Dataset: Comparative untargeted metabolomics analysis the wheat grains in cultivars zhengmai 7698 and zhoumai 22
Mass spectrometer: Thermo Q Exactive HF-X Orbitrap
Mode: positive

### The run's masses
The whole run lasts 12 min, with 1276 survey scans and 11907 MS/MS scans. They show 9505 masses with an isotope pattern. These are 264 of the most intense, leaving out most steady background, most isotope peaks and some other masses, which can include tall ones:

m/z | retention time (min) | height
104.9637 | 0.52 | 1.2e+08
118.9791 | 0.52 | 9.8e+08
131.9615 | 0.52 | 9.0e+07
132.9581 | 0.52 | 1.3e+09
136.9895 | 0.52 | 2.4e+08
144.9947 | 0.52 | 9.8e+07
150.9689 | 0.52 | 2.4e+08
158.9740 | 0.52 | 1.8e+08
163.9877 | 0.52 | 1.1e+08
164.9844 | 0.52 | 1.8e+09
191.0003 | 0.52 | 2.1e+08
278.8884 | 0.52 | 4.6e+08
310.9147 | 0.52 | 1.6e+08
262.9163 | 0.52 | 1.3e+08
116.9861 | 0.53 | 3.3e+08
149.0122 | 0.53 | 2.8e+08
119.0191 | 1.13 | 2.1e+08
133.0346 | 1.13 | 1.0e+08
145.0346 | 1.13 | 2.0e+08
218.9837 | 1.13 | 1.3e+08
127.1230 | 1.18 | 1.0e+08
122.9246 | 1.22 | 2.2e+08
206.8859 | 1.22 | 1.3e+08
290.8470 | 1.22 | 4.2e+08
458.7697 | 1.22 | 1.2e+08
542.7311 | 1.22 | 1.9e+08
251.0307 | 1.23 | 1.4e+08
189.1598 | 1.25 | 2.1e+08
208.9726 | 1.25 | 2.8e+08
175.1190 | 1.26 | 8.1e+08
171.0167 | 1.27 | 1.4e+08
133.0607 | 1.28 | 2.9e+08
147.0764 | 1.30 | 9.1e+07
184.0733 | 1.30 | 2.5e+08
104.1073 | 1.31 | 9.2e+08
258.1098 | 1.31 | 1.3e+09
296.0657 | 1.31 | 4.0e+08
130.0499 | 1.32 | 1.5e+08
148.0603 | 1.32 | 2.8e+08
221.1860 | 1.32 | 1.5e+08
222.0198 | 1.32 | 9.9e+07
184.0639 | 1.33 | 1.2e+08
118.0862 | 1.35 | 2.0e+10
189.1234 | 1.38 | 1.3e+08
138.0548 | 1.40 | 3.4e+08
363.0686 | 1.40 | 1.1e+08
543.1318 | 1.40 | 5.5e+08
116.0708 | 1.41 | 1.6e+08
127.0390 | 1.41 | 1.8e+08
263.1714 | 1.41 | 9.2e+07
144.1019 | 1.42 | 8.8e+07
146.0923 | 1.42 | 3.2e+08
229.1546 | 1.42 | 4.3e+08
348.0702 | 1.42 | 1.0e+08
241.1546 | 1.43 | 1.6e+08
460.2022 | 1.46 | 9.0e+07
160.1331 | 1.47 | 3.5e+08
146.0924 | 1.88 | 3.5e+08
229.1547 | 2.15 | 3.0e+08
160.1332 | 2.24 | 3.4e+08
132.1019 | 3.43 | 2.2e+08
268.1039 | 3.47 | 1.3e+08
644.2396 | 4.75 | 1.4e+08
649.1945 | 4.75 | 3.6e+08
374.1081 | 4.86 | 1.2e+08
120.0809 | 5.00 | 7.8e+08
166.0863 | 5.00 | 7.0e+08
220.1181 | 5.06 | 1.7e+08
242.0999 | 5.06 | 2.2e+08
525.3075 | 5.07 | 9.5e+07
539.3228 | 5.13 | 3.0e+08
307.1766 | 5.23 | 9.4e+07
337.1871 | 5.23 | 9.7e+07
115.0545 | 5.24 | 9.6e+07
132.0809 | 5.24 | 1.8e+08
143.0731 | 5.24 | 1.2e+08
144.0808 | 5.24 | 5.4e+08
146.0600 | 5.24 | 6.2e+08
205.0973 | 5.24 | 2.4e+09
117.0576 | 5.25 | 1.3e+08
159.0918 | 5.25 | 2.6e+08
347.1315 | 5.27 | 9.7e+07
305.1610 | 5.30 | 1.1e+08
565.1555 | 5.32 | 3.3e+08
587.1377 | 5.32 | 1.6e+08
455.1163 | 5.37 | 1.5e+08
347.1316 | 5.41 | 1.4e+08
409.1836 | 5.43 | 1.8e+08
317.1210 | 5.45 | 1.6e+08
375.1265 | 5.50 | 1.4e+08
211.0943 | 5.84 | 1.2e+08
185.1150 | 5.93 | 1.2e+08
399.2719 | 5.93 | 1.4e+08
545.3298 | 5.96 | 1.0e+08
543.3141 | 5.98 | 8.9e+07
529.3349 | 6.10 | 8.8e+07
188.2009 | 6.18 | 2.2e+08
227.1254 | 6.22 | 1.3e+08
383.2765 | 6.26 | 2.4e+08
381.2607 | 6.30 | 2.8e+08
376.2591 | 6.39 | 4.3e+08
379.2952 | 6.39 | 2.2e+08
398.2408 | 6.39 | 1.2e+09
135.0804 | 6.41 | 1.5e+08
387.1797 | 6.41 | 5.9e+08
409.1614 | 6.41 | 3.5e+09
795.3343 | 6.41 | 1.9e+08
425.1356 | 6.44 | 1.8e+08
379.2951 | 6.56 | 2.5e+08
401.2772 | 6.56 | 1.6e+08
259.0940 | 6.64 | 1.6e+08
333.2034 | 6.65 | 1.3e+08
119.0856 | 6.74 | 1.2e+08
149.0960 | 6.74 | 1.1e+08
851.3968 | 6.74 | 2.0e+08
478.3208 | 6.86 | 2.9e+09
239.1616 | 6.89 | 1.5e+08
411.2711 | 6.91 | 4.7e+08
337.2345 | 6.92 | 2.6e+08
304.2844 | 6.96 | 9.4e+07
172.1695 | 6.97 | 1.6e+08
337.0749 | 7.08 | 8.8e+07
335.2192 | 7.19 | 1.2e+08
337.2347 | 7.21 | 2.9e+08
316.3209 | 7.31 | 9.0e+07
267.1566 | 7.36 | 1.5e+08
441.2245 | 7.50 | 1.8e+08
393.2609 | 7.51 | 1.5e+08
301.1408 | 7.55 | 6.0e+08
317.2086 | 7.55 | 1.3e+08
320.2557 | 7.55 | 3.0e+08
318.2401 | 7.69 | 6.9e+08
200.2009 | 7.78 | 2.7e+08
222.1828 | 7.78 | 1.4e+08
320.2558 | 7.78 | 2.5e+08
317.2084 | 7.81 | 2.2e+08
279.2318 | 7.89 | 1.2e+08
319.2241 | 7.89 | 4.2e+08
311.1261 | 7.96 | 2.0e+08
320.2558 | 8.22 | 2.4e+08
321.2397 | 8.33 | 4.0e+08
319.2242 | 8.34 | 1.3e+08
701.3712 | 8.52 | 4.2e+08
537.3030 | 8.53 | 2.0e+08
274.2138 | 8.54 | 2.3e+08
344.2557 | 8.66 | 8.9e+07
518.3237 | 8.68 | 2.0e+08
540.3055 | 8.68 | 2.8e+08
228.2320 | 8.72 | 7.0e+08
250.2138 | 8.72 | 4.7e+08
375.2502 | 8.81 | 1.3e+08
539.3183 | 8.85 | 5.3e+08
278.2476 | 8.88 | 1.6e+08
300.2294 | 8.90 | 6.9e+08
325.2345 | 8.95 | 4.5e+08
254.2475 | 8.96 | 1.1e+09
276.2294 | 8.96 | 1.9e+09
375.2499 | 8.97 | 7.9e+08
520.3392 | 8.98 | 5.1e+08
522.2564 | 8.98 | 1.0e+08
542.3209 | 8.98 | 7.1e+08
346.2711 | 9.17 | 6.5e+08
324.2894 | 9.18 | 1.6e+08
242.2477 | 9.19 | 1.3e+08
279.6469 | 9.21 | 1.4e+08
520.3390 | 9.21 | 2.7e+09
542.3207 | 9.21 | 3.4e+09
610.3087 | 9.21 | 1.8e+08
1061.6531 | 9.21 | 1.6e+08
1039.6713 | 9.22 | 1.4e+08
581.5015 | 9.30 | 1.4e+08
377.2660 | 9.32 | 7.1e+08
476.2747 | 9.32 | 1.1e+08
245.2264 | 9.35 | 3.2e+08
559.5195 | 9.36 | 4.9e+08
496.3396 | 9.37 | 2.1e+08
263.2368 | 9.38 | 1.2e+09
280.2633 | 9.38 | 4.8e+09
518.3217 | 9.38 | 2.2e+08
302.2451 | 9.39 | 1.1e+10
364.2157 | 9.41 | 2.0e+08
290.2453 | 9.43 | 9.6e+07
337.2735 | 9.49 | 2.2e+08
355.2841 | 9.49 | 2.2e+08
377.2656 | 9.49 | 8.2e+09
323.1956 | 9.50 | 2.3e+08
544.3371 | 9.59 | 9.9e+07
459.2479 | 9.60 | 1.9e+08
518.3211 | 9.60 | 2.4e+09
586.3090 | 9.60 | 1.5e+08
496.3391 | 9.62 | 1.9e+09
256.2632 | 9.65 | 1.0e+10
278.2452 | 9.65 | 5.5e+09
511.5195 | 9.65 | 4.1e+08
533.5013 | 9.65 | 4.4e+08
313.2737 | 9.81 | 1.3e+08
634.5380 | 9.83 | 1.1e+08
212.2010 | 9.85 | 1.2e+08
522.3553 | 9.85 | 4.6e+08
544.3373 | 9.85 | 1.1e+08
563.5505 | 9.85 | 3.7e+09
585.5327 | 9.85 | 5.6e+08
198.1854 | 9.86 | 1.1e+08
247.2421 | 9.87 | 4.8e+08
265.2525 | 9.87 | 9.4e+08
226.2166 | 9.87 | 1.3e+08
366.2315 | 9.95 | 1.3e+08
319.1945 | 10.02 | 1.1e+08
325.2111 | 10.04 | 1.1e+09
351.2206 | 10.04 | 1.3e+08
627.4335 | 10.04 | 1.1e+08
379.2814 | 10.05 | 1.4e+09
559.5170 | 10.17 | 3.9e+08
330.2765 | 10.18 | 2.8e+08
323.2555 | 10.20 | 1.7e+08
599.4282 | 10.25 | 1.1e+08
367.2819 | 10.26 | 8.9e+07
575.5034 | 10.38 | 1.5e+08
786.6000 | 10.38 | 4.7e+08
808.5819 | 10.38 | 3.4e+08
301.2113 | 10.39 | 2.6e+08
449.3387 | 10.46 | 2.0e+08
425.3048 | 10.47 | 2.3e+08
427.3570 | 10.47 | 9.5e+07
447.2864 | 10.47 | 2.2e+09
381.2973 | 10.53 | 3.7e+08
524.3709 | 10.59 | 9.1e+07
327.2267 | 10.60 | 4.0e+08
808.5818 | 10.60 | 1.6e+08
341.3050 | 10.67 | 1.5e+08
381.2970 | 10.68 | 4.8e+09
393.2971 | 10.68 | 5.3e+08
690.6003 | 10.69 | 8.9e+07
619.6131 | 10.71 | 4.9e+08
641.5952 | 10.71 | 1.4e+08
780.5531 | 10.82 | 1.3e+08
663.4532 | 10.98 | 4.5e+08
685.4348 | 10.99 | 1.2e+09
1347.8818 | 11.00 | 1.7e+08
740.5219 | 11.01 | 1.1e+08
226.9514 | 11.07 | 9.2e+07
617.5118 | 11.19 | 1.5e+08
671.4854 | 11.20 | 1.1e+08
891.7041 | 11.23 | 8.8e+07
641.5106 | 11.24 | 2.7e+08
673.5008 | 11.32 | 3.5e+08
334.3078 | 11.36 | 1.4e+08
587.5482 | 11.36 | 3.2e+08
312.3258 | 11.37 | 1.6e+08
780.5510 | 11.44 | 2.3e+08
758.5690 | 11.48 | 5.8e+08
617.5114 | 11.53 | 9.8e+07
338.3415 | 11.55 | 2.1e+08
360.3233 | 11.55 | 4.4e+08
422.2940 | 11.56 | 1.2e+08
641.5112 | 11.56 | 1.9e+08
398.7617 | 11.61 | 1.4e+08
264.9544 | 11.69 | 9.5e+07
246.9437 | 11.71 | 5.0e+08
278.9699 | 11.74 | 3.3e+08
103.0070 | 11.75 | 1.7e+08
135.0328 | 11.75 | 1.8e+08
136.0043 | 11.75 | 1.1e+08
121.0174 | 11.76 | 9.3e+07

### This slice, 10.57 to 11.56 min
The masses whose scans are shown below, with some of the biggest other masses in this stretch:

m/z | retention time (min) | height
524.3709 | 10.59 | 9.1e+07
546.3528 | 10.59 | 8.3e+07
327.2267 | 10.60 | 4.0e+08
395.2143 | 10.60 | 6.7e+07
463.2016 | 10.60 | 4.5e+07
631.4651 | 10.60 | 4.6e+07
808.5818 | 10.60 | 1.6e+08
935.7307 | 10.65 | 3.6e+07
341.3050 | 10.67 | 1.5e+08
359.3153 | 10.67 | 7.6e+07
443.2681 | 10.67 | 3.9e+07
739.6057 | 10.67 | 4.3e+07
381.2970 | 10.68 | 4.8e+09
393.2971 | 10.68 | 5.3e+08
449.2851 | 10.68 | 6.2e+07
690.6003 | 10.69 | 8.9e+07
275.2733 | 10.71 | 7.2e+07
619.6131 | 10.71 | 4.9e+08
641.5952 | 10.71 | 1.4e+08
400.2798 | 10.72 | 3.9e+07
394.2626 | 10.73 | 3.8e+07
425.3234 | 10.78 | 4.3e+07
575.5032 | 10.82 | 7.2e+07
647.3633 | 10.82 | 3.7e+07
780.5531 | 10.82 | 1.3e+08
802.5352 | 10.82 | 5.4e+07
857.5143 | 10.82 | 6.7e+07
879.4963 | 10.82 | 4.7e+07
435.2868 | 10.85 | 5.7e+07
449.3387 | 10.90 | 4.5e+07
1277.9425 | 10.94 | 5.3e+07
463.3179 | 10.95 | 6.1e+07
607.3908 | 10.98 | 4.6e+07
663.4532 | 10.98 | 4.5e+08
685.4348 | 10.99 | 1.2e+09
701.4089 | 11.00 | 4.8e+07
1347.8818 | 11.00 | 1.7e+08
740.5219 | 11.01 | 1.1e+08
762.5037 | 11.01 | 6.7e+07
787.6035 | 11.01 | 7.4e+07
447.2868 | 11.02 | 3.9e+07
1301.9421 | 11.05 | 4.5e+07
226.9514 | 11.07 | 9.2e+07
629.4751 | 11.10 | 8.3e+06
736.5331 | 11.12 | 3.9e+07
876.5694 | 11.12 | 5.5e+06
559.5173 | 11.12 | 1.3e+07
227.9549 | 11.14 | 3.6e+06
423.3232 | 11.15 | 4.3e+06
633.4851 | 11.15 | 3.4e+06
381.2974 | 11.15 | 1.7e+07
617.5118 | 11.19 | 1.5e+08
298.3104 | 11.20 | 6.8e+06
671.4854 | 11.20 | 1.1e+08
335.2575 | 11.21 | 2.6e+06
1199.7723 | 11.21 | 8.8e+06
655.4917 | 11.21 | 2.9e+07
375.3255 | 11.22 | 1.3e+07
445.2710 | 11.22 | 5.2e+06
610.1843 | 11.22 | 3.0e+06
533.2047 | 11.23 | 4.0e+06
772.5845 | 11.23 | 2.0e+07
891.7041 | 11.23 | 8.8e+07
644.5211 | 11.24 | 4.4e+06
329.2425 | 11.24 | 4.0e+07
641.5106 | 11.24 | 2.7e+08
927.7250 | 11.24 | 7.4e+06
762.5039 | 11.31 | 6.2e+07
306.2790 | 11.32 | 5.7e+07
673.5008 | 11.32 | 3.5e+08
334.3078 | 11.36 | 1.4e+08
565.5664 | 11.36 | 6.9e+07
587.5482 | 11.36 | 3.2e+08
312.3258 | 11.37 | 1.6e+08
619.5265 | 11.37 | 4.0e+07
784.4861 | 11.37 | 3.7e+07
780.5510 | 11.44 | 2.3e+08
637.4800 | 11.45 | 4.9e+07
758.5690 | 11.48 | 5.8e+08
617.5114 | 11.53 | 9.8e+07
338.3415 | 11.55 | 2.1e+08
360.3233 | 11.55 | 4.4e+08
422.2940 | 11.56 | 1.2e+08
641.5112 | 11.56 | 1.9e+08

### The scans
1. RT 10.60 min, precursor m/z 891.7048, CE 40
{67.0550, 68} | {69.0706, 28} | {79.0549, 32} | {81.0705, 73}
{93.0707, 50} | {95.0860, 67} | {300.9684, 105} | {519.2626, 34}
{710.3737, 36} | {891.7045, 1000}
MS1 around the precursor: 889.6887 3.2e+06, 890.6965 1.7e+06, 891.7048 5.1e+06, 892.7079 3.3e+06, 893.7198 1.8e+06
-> Tentative composition C55H96NaO7+. A better scan would help confirm this. (p = 0.76).
Assigned peaks: 891.7045 precursor; 95.0860 C7H11+; 93.0707 C7H9+; 81.0705 C6H9+; 79.0549 C6H7+; 69.0706 C5H9+; 67.0550 C5H7+

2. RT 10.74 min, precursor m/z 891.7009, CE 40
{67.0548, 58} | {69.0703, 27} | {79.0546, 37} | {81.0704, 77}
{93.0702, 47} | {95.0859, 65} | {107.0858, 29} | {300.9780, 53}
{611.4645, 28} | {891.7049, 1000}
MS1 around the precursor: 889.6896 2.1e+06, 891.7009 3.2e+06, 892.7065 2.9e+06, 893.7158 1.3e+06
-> C55H96NaO7+; most likely C55H96O7 as [M+Na]+. No structure assigned. (p = 0.75).
Assigned peaks: 891.7049 precursor; 611.4645 C37H64NaO5+; 107.0858 C8H11+; 95.0859 C7H11+; 93.0702 C7H9+; 81.0704 C6H9+; 79.0546 C6H7+; 69.0703 C5H9+; 67.0548 C5H7+

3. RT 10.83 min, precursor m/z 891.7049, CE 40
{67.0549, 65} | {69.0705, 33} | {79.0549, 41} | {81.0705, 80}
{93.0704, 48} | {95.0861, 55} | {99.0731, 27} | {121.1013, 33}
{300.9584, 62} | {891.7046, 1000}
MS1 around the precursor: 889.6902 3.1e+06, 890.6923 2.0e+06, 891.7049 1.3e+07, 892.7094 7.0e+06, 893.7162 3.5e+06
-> C55H96NaO7+; most likely C55H96O7 as [M+Na]+. No structure assigned. (p = 0.77).
Assigned peaks: 891.7046 precursor; 121.1013 C9H13+; 95.0861 C7H11+; 93.0704 C7H9+; 81.0705 C6H9+; 79.0549 C6H7+; 69.0705 C5H9+; 67.0549 C5H7+

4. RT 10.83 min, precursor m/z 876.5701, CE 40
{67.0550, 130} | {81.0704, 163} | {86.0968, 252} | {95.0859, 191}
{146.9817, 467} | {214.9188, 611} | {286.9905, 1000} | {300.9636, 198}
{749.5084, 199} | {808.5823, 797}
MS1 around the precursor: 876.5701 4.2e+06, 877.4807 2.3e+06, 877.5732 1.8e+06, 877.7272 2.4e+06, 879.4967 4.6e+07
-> Small ions: 95.0859 C7H11+, 86.0968 C5H12N+, 81.0704 C6H9+, 67.0550 C5H7+. Often a marker: 86.0968 (leucine or isoleucine immonium); isomers are possible.

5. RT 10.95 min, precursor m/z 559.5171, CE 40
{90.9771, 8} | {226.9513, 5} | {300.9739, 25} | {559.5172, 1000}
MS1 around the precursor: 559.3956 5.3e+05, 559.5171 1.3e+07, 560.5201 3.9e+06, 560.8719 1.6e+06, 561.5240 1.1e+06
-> Likely inorganic or metal-containing ion. A better scan would help confirm this. (p = 0.78)

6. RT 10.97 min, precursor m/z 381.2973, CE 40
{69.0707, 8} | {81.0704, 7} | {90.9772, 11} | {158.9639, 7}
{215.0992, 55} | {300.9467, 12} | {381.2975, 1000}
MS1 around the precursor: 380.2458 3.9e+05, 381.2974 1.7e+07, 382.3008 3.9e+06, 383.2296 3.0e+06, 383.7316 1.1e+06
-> Ion formula C21H42NaO4+; adduct and structure open. This ion alone may not settle the call.

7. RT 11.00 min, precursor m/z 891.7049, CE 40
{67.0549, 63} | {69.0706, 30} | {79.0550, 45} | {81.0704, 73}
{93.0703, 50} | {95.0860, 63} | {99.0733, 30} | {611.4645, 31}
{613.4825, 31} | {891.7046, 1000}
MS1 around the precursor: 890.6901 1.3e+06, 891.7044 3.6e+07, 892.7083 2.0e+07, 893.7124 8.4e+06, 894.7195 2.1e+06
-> C55H96NaO7+; most likely C55H96O7 as [M+Na]+. No structure assigned. (p = 0.78).
Assigned peaks: 891.7046 precursor; 611.4645 C37H64NaO5+; 95.0860 C7H11+; 93.0703 C7H9+; 81.0704 C6H9+; 79.0550 C6H7+; 69.0706 C5H9+; 67.0549 C5H7+

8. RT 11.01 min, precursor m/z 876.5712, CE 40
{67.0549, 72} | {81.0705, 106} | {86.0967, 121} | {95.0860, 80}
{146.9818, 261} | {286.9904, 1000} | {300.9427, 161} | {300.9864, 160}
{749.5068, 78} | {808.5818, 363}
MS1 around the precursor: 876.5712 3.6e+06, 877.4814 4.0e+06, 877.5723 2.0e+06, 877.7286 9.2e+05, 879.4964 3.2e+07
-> Small ions: 95.0860 C7H11+, 86.0967 C5H12N+, 81.0705 C6H9+, 67.0549 C5H7+.

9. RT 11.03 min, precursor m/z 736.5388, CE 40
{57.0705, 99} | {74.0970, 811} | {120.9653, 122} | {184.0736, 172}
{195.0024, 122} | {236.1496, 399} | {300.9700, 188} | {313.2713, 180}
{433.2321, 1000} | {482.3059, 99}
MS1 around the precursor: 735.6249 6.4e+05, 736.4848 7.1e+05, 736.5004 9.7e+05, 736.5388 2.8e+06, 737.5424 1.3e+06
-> Small ions: 74.0970 C4H12N+, 57.0705 C4H9+.

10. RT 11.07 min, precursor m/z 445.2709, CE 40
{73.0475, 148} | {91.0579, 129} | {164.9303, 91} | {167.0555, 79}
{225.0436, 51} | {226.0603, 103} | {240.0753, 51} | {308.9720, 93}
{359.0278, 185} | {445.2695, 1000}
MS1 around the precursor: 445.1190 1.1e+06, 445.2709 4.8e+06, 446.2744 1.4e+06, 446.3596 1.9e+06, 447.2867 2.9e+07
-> Likely siloxane background ion. (p = 0.95)

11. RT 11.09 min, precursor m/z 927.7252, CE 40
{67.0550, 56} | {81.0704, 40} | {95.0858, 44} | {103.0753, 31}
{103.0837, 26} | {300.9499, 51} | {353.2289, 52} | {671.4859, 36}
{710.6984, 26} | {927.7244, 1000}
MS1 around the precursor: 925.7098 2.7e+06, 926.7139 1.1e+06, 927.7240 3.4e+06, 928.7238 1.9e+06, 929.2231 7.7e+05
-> C55H100NaO9+; most likely C55H100O9 as [M+Na]+. No structure assigned. (p = 0.80).
Assigned peaks: 927.7244 precursor; 710.6984 C49H90O2+•; 671.4859 C39H68NaO7+; 353.2289 C27H29+; 103.0753 C5H11O2+; 95.0858 C7H11+; 81.0704 C6H9+; 67.0550 C5H7+

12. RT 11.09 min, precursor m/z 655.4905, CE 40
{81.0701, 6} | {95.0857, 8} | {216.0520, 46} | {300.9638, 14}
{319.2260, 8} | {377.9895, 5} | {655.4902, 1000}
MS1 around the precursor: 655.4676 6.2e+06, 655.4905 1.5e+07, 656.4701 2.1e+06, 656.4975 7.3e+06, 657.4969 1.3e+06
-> Tentative composition C39H68NaO6+. A better scan would help confirm this.

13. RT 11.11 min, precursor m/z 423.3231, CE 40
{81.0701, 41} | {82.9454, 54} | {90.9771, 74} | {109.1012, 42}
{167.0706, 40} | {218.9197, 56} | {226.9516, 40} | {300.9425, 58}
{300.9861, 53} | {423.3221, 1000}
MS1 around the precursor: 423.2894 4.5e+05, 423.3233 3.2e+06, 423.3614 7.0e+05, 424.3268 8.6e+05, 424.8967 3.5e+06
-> Small ions: 109.1012 C8H13+, 81.0701 C6H9+.

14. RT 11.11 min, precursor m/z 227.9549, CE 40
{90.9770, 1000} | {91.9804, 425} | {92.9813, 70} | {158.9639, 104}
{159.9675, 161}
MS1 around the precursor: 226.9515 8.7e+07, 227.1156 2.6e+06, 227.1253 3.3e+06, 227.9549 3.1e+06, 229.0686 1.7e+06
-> Likely inorganic or metal-containing ion. (p = 0.80)

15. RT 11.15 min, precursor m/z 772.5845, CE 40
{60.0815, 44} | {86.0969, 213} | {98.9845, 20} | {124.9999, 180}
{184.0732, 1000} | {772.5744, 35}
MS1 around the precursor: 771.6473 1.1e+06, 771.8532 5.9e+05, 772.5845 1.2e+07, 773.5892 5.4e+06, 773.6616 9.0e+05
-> Ion formula C43H83NO8P+; adduct and structure open. (p = 0.99).
Assigned peaks: 184.0732 C5H15NO4P+; 124.9999 C2H6O4P+; 86.0969 C5H12N+; 60.0815 C3H10N+

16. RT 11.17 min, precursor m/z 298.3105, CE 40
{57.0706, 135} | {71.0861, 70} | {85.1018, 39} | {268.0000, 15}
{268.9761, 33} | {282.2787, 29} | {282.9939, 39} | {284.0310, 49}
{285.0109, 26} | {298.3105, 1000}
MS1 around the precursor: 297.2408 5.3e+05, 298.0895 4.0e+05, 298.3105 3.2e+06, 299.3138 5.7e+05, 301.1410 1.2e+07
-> C19H40NO+; most likely C19H39NO as [M+H]+. No structure assigned. (p = 0.95).
Assigned peaks: 298.3105 precursor; 282.2787 C18H36NO+ (CH4 lost); 85.1018 C6H13+; 71.0861 C5H11+; 57.0706 C4H9+

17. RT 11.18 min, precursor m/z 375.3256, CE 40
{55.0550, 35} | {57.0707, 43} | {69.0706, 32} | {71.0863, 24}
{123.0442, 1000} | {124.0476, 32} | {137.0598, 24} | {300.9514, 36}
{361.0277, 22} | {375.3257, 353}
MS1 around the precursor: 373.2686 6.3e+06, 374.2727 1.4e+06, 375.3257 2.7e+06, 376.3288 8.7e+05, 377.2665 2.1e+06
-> Ion formula C25H43O2+; adduct and structure open. (p = 0.99).
Assigned peaks: 375.3257 precursor; 123.0442 C7H7O2+; 57.0707 C4H9+
Candidates for C25H42O2 [M+H]+, with the chance of each: 2-nonadec-1-enylbenzene-1,3-diol, CCCCCCCCCCCCCCCCCC=Cc1c(O)cccc1O: 0.13; 2-nonadecylcyclohexa-2,5-diene-1,4-dione, CCCCCCCCCCCCCCCCCCCC1=CC(=O)C=CC1=O: 0.03; none of these: 0.84

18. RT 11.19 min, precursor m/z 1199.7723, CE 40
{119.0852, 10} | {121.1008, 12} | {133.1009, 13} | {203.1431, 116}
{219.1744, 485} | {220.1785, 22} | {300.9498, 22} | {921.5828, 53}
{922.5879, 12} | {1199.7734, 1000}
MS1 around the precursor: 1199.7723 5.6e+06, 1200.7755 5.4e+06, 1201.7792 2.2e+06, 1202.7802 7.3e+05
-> Antioxidant 1010, CC(C)(C)c1cc(CCC(=O)OCC(COC(=O)CCc2cc(C(C)(C)C)c(O)c(C(C)(C)C)c2)(COC(=O)CCc2cc(C(C)(C)C)c(O)c(C(C)(C)C)c2)COC(=O)CCc2cc(C(C)(C)C)c(O)c(C(C)(C)C)c2)cc(C(C)(C)C)c1O; C73H108O12, [M+Na]+. No standard was run. (p = 0.94).
Assigned peaks: 1199.7734 precursor; 219.1744 C15H23O+ (*Cc1cc(C(C)(C)C)c(O)c(C(C)(C)C)c1); 203.1431 C14H19O+
Candidates for C73H108O12 [M+Na]+, with the chance of each: Antioxidant 1010, CC(C)(C)c1cc(CCC(=O)OCC(COC(=O)CCc2cc(C(C)(C)C)c(O)c(C(C)(C)C)c2)(COC(=O)CCc2cc(C(C)(C)C)c(O)c(C(C)(C)C)c2)COC(=O)CCc2cc(C(C)(C)C)c(O)c(C(C)(C)C)c2)cc(C(C)(C)C)c1O: 0.94; none of these: 0.06

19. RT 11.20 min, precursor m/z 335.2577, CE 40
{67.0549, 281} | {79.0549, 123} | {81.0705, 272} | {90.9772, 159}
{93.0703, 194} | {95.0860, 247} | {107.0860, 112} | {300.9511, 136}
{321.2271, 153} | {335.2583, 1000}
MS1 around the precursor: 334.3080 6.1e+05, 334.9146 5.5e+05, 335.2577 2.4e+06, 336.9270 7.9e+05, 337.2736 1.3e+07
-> Ion formula C21H35O3+; adduct and structure open. May be an in-source fragment. (p = 1.00).
Assigned peaks: 335.2583 precursor; 107.0860 C8H11+; 95.0860 C7H11+; 93.0703 C7H9+; 81.0705 C6H9+; 79.0549 C6H7+; 67.0549 C5H7+

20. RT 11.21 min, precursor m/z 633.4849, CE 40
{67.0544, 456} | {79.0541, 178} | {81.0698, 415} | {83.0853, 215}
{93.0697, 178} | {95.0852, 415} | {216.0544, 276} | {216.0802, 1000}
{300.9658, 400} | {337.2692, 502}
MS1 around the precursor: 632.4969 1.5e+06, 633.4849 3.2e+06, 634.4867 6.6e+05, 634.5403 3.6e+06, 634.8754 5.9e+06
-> Small ions: 95.0852 C7H11+, 93.0697 C7H9+, 83.0853 C6H11+, 81.0698 C6H9+, 79.0541 C6H7+, 67.0544 C5H7+.

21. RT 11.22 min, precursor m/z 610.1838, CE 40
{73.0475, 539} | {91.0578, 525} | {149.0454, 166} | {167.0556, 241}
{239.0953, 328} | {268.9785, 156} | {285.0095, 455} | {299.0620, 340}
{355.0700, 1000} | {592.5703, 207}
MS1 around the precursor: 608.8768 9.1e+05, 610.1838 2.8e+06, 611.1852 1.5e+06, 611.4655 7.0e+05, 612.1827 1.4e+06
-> Likely siloxane background ion. (p = 0.95)

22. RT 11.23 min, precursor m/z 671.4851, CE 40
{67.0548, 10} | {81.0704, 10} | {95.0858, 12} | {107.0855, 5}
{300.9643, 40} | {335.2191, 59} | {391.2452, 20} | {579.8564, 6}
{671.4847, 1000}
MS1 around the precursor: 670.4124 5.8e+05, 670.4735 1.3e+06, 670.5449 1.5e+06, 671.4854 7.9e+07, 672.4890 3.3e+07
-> Tentative composition C39H68NaO7+.
Assigned peaks: 671.4847 precursor; 391.2452 C21H36NaO5+; 335.2191 C18H32NaO4+; 107.0855 C8H11+; 95.0858 C7H11+; 81.0704 C6H9+; 67.0548 C5H7+

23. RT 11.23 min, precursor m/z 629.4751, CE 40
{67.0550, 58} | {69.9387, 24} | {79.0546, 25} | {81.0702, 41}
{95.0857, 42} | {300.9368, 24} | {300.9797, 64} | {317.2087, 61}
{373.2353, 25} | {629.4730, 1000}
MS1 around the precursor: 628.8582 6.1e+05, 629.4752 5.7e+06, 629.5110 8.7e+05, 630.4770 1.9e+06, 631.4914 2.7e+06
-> Small ions: 95.0857 C7H11+, 81.0702 C6H9+, 79.0546 C6H7+, 67.0550 C5H7+.

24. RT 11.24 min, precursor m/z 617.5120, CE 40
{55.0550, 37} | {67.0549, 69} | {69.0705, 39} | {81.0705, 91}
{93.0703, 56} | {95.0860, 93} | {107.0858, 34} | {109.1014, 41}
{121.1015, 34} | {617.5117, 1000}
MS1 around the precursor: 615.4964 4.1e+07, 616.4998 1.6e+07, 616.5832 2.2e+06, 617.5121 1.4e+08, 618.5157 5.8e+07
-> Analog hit: DG 36:6 | [M+H]+ | delta +4.0313 | +H4. So [M+H]+ of C39H68O5. Probably four more hydrogens; the site is not known. The link is tentative.
Assigned peaks: 617.5117 precursor; 121.1015 C9H13+; 109.1014 C8H13+; 107.0858 C8H11+; 95.0860 C7H11+; 93.0703 C7H9+; 81.0705 C6H9+; 69.0705 C5H9+; 67.0549 C5H7+; 55.0550 C4H7+

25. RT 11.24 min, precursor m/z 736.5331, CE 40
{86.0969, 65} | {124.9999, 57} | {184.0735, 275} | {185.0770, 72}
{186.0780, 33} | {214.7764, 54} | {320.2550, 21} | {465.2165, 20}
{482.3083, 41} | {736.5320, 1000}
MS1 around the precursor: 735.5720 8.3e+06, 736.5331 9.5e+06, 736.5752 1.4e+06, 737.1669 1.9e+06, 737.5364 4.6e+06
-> Small ions: 86.0969 C5H12N+.

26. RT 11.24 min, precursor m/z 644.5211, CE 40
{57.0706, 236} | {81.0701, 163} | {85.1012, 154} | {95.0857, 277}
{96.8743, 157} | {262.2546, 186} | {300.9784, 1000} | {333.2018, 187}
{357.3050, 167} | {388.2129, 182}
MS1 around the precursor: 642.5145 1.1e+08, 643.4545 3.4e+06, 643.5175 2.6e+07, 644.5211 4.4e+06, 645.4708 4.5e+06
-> Small ions: 95.0857 C7H11+, 85.1012 C6H13+, 81.0701 C6H9+, 57.0706 C4H9+.

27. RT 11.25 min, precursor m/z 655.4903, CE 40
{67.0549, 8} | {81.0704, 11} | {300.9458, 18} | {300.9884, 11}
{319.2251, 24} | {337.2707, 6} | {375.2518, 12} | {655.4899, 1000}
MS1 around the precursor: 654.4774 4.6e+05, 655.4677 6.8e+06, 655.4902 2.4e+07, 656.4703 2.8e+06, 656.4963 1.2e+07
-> C39H68NaO6+; most likely C39H68O6 as [M+Na]+. No structure assigned. (p = 0.81).
Assigned peaks: 655.4899 precursor; 375.2518 C21H36NaO4+; 337.2707 C19H38NaO3+; 319.2251 C18H32NaO3+; 81.0704 C6H9+; 67.0549 C5H7+

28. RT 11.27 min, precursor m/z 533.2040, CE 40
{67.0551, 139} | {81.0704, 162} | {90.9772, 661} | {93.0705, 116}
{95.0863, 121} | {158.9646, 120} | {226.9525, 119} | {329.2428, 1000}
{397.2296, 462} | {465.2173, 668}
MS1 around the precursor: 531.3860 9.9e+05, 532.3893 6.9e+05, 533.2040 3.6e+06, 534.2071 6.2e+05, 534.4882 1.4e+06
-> Small ions: 95.0863 C7H11+, 93.0705 C7H9+, 81.0704 C6H9+, 67.0551 C5H7+.

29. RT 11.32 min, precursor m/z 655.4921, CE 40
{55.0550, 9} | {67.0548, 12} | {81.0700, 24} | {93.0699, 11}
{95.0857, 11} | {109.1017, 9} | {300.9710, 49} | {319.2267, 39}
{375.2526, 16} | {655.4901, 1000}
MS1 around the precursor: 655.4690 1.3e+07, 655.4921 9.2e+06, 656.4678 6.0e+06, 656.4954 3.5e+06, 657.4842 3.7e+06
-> Tentative composition C39H68NaO6+. (p = 0.83) The spectrum may be mixed.
Assigned peaks: 655.4901 precursor; 109.1017 C8H13+; 95.0857 C7H11+; 93.0699 C7H9+; 81.0700 C6H9+; 67.0548 C5H7+; 55.0550 C4H7+

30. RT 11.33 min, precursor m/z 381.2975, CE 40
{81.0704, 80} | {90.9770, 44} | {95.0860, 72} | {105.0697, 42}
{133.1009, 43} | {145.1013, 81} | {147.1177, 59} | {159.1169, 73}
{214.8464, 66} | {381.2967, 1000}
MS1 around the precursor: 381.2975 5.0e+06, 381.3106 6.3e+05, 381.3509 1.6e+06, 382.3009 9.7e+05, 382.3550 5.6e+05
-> Small ions: 159.1169 C12H15+, 147.1177 C11H15+, 145.1013 C11H13+, 133.1009 C10H13+, 105.0697 C8H9+, 95.0860 C7H11+, 81.0704 C6H9+. Formula candidates: C21H42NaO4+ 0.08. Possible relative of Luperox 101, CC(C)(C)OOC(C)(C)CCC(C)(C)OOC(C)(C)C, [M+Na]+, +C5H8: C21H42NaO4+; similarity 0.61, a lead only.

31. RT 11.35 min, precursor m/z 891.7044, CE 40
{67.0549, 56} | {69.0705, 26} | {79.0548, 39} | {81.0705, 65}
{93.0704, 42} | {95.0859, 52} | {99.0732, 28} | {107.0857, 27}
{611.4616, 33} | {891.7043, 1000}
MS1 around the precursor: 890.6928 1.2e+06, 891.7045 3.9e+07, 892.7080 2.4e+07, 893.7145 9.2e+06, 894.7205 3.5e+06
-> C55H96NaO7+; most likely C55H96O7 as [M+Na]+. No structure assigned. (p = 0.77).
Assigned peaks: 891.7043 precursor; 107.0857 C8H11+; 95.0859 C7H11+; 93.0704 C7H9+; 81.0705 C6H9+; 79.0548 C6H7+; 69.0705 C5H9+; 67.0549 C5H7+

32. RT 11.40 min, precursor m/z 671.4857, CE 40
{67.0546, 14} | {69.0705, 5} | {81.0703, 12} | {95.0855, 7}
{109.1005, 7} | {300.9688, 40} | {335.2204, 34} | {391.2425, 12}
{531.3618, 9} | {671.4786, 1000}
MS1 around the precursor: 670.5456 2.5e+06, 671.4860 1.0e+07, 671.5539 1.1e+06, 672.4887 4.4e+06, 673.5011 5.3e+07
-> Small ions: 95.0855 C7H11+, 81.0703 C6H9+, 69.0705 C5H9+, 67.0546 C5H7+.

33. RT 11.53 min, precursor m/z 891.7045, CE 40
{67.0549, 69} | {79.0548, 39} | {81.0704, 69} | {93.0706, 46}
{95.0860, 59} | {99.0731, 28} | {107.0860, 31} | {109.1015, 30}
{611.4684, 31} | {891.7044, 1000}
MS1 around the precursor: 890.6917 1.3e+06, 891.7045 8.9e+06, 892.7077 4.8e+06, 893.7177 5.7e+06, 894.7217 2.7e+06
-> C55H96NaO7+; most likely C55H96O7 as [M+Na]+. No structure assigned. (p = 0.77).
Assigned peaks: 891.7044 precursor; 109.1015 C8H13+; 107.0860 C8H11+; 95.0860 C7H11+; 93.0706 C7H9+; 81.0704 C6H9+; 79.0548 C6H7+; 67.0549 C5H7+

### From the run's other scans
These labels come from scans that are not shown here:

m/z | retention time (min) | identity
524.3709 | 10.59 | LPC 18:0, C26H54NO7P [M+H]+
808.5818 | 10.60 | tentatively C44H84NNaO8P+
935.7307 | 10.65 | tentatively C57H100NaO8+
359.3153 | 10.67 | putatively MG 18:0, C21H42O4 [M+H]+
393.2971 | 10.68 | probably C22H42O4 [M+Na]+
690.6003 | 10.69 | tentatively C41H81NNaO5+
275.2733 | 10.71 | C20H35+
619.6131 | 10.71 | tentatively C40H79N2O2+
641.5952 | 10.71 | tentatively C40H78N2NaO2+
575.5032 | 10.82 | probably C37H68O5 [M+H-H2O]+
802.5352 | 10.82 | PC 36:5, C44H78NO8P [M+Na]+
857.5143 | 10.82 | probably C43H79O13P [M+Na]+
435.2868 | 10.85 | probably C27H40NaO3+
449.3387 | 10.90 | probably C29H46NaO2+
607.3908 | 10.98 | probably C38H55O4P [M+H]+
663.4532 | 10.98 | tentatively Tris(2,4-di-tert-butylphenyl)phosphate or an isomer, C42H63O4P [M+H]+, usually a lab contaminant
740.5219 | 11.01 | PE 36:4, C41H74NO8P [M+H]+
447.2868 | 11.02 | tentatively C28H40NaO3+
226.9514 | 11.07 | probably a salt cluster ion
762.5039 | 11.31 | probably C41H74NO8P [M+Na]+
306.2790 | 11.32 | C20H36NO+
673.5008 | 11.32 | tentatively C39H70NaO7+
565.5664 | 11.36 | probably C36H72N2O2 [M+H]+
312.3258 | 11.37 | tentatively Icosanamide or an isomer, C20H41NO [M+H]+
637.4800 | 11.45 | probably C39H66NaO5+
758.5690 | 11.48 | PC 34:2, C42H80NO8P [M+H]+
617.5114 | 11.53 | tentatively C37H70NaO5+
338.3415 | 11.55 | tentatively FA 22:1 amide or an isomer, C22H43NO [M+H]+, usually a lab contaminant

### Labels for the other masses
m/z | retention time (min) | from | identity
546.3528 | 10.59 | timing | probably [M+Na]+ of the molecule that gives 524.3709 (LPC 18:0)
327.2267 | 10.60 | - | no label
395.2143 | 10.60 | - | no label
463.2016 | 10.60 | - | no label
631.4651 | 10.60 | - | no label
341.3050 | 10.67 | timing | probably [M+H-H2O]+ of the molecule that gives 359.3153 (putatively MG 18:0)
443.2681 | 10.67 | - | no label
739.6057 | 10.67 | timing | probably [2M+Na]+ of the molecule that gives 359.3153 (putatively MG 18:0)
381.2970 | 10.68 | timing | probably [M+Na]+ of the molecule that gives 359.3153 (putatively MG 18:0)
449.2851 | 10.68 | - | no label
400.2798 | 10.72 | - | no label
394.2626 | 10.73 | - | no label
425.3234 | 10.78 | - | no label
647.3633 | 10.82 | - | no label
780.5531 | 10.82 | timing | probably [M+H]+ of the molecule that gives 802.5352 (PC 36:5)
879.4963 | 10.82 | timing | probably [M+2Na-H]+ of the molecule that gives 857.5143 (C43H79O13P)
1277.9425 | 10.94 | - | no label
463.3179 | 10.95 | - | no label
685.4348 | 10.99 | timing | probably [M+Na]+ of the molecule that gives 663.4532 (tentatively Tris(2,4-di-tert-butylphenyl)phosphate or an isomer), usually a lab contaminant
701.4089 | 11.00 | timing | probably [M+K]+ of the molecule that gives 663.4532 (tentatively Tris(2,4-di-tert-butylphenyl)phosphate or an isomer), usually a lab contaminant
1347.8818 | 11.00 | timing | probably [2M+Na]+ of the molecule that gives 663.4532 (tentatively Tris(2,4-di-tert-butylphenyl)phosphate or an isomer), usually a lab contaminant
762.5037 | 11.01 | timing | probably [M+Na]+ of the molecule that gives 740.5219 (PE 36:4)
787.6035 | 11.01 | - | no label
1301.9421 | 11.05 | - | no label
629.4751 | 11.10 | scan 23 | no label
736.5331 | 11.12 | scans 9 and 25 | no label
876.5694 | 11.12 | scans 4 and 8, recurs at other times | no label (perhaps background, or a peak's tail)
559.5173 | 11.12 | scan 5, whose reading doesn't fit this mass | no label
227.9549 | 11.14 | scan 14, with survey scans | probably an isotope peak of 226.9514
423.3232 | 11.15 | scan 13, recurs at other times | no label (perhaps background, or a peak's tail)
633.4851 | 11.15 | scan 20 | no label
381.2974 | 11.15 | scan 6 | probably C21H42NaO4+
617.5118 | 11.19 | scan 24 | probably C39H68O5 [M+H]+
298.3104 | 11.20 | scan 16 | probably C19H39NO [M+H]+
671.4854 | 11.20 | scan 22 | tentatively C39H68NaO7+
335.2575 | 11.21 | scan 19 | C21H35O3+
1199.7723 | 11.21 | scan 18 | Antioxidant 1010, C73H108O12 [M+Na]+, usually a lab contaminant
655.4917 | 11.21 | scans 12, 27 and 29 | probably C39H68O6 [M+Na]+
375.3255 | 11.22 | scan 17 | C25H43O2+
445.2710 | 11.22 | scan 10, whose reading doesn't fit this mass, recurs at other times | no label (perhaps background, or a peak's tail)
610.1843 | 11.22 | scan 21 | probably a siloxane background ion
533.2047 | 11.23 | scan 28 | no label
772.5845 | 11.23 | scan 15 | C43H83NO8P+
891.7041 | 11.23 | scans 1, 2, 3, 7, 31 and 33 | probably C55H96O7 [M+Na]+
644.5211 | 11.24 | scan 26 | no label
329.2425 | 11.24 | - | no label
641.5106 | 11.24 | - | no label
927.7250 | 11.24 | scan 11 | probably C55H100O9 [M+Na]+
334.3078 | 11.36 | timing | probably [M+Na]+ of the molecule that gives 312.3258 (tentatively Icosanamide or an isomer)
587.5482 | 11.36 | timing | probably [M+Na]+ of the molecule that gives 565.5664 (C36H72N2O2)
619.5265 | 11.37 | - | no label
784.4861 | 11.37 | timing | probably [M+2Na-H]+ of the molecule that gives 762.5039 (C41H74NO8P)
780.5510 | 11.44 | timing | probably [M+Na]+ of the molecule that gives 758.5690 (PC 34:2)
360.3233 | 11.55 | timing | probably [M+Na]+ of the molecule that gives 338.3415 (tentatively FA 22:1 amide or an isomer), usually a lab contaminant
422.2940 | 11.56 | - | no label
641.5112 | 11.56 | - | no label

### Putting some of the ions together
- At 10.59 min, 2 masses probably come from one molecule, LPC 18:0 (C26H54NO7P): 524.3709 [M+H]+ and 546.3528 [M+Na]+.
- At 10.67 min, 4 masses probably come from one molecule, putatively MG 18:0 (C21H42O4): 359.3153 [M+H]+, 381.2970 [M+Na]+, 341.3050 [M+H-H2O]+ and 739.6057 [2M+Na]+.
- At 10.82 min, 2 masses probably come from one molecule, PC 36:5 (C44H78NO8P): 802.5352 [M+Na]+ and 780.5531 [M+H]+.
- At 10.82 min, 2 masses probably come from one molecule, C43H79O13P: 857.5143 [M+Na]+ and 879.4963 [M+2Na-H]+.
- At 10.98 min, 4 masses probably come from one molecule, tentatively Tris(2,4-di-tert-butylphenyl)phosphate or an isomer (C42H63O4P), usually a lab contaminant: 663.4532 [M+H]+, 685.4348 [M+Na]+, 701.4089 [M+K]+ and 1347.8818 [2M+Na]+.
- At 11.01 min, 2 masses probably come from one molecule, PE 36:4 (C41H74NO8P): 740.5219 [M+H]+ and 762.5037 [M+Na]+.
- At 11.31 min, 2 masses probably come from one molecule, C41H74NO8P: 762.5039 [M+Na]+ and 784.4861 [M+2Na-H]+.
- At 11.36 min, 2 masses probably come from one molecule, C36H72N2O2: 565.5664 [M+H]+ and 587.5482 [M+Na]+.
- At 11.37 min, 2 masses probably come from one molecule, tentatively Icosanamide or an isomer (C20H41NO): 312.3258 [M+H]+ and 334.3078 [M+Na]+.
- At 11.48 min, 2 masses probably come from one molecule, PC 34:2 (C42H80NO8P): 758.5690 [M+H]+ and 780.5510 [M+Na]+.
- At 11.55 min, 2 masses probably come from one molecule, tentatively FA 22:1 amide or an isomer (C22H43NO), usually a lab contaminant: 338.3415 [M+H]+ and 360.3233 [M+Na]+.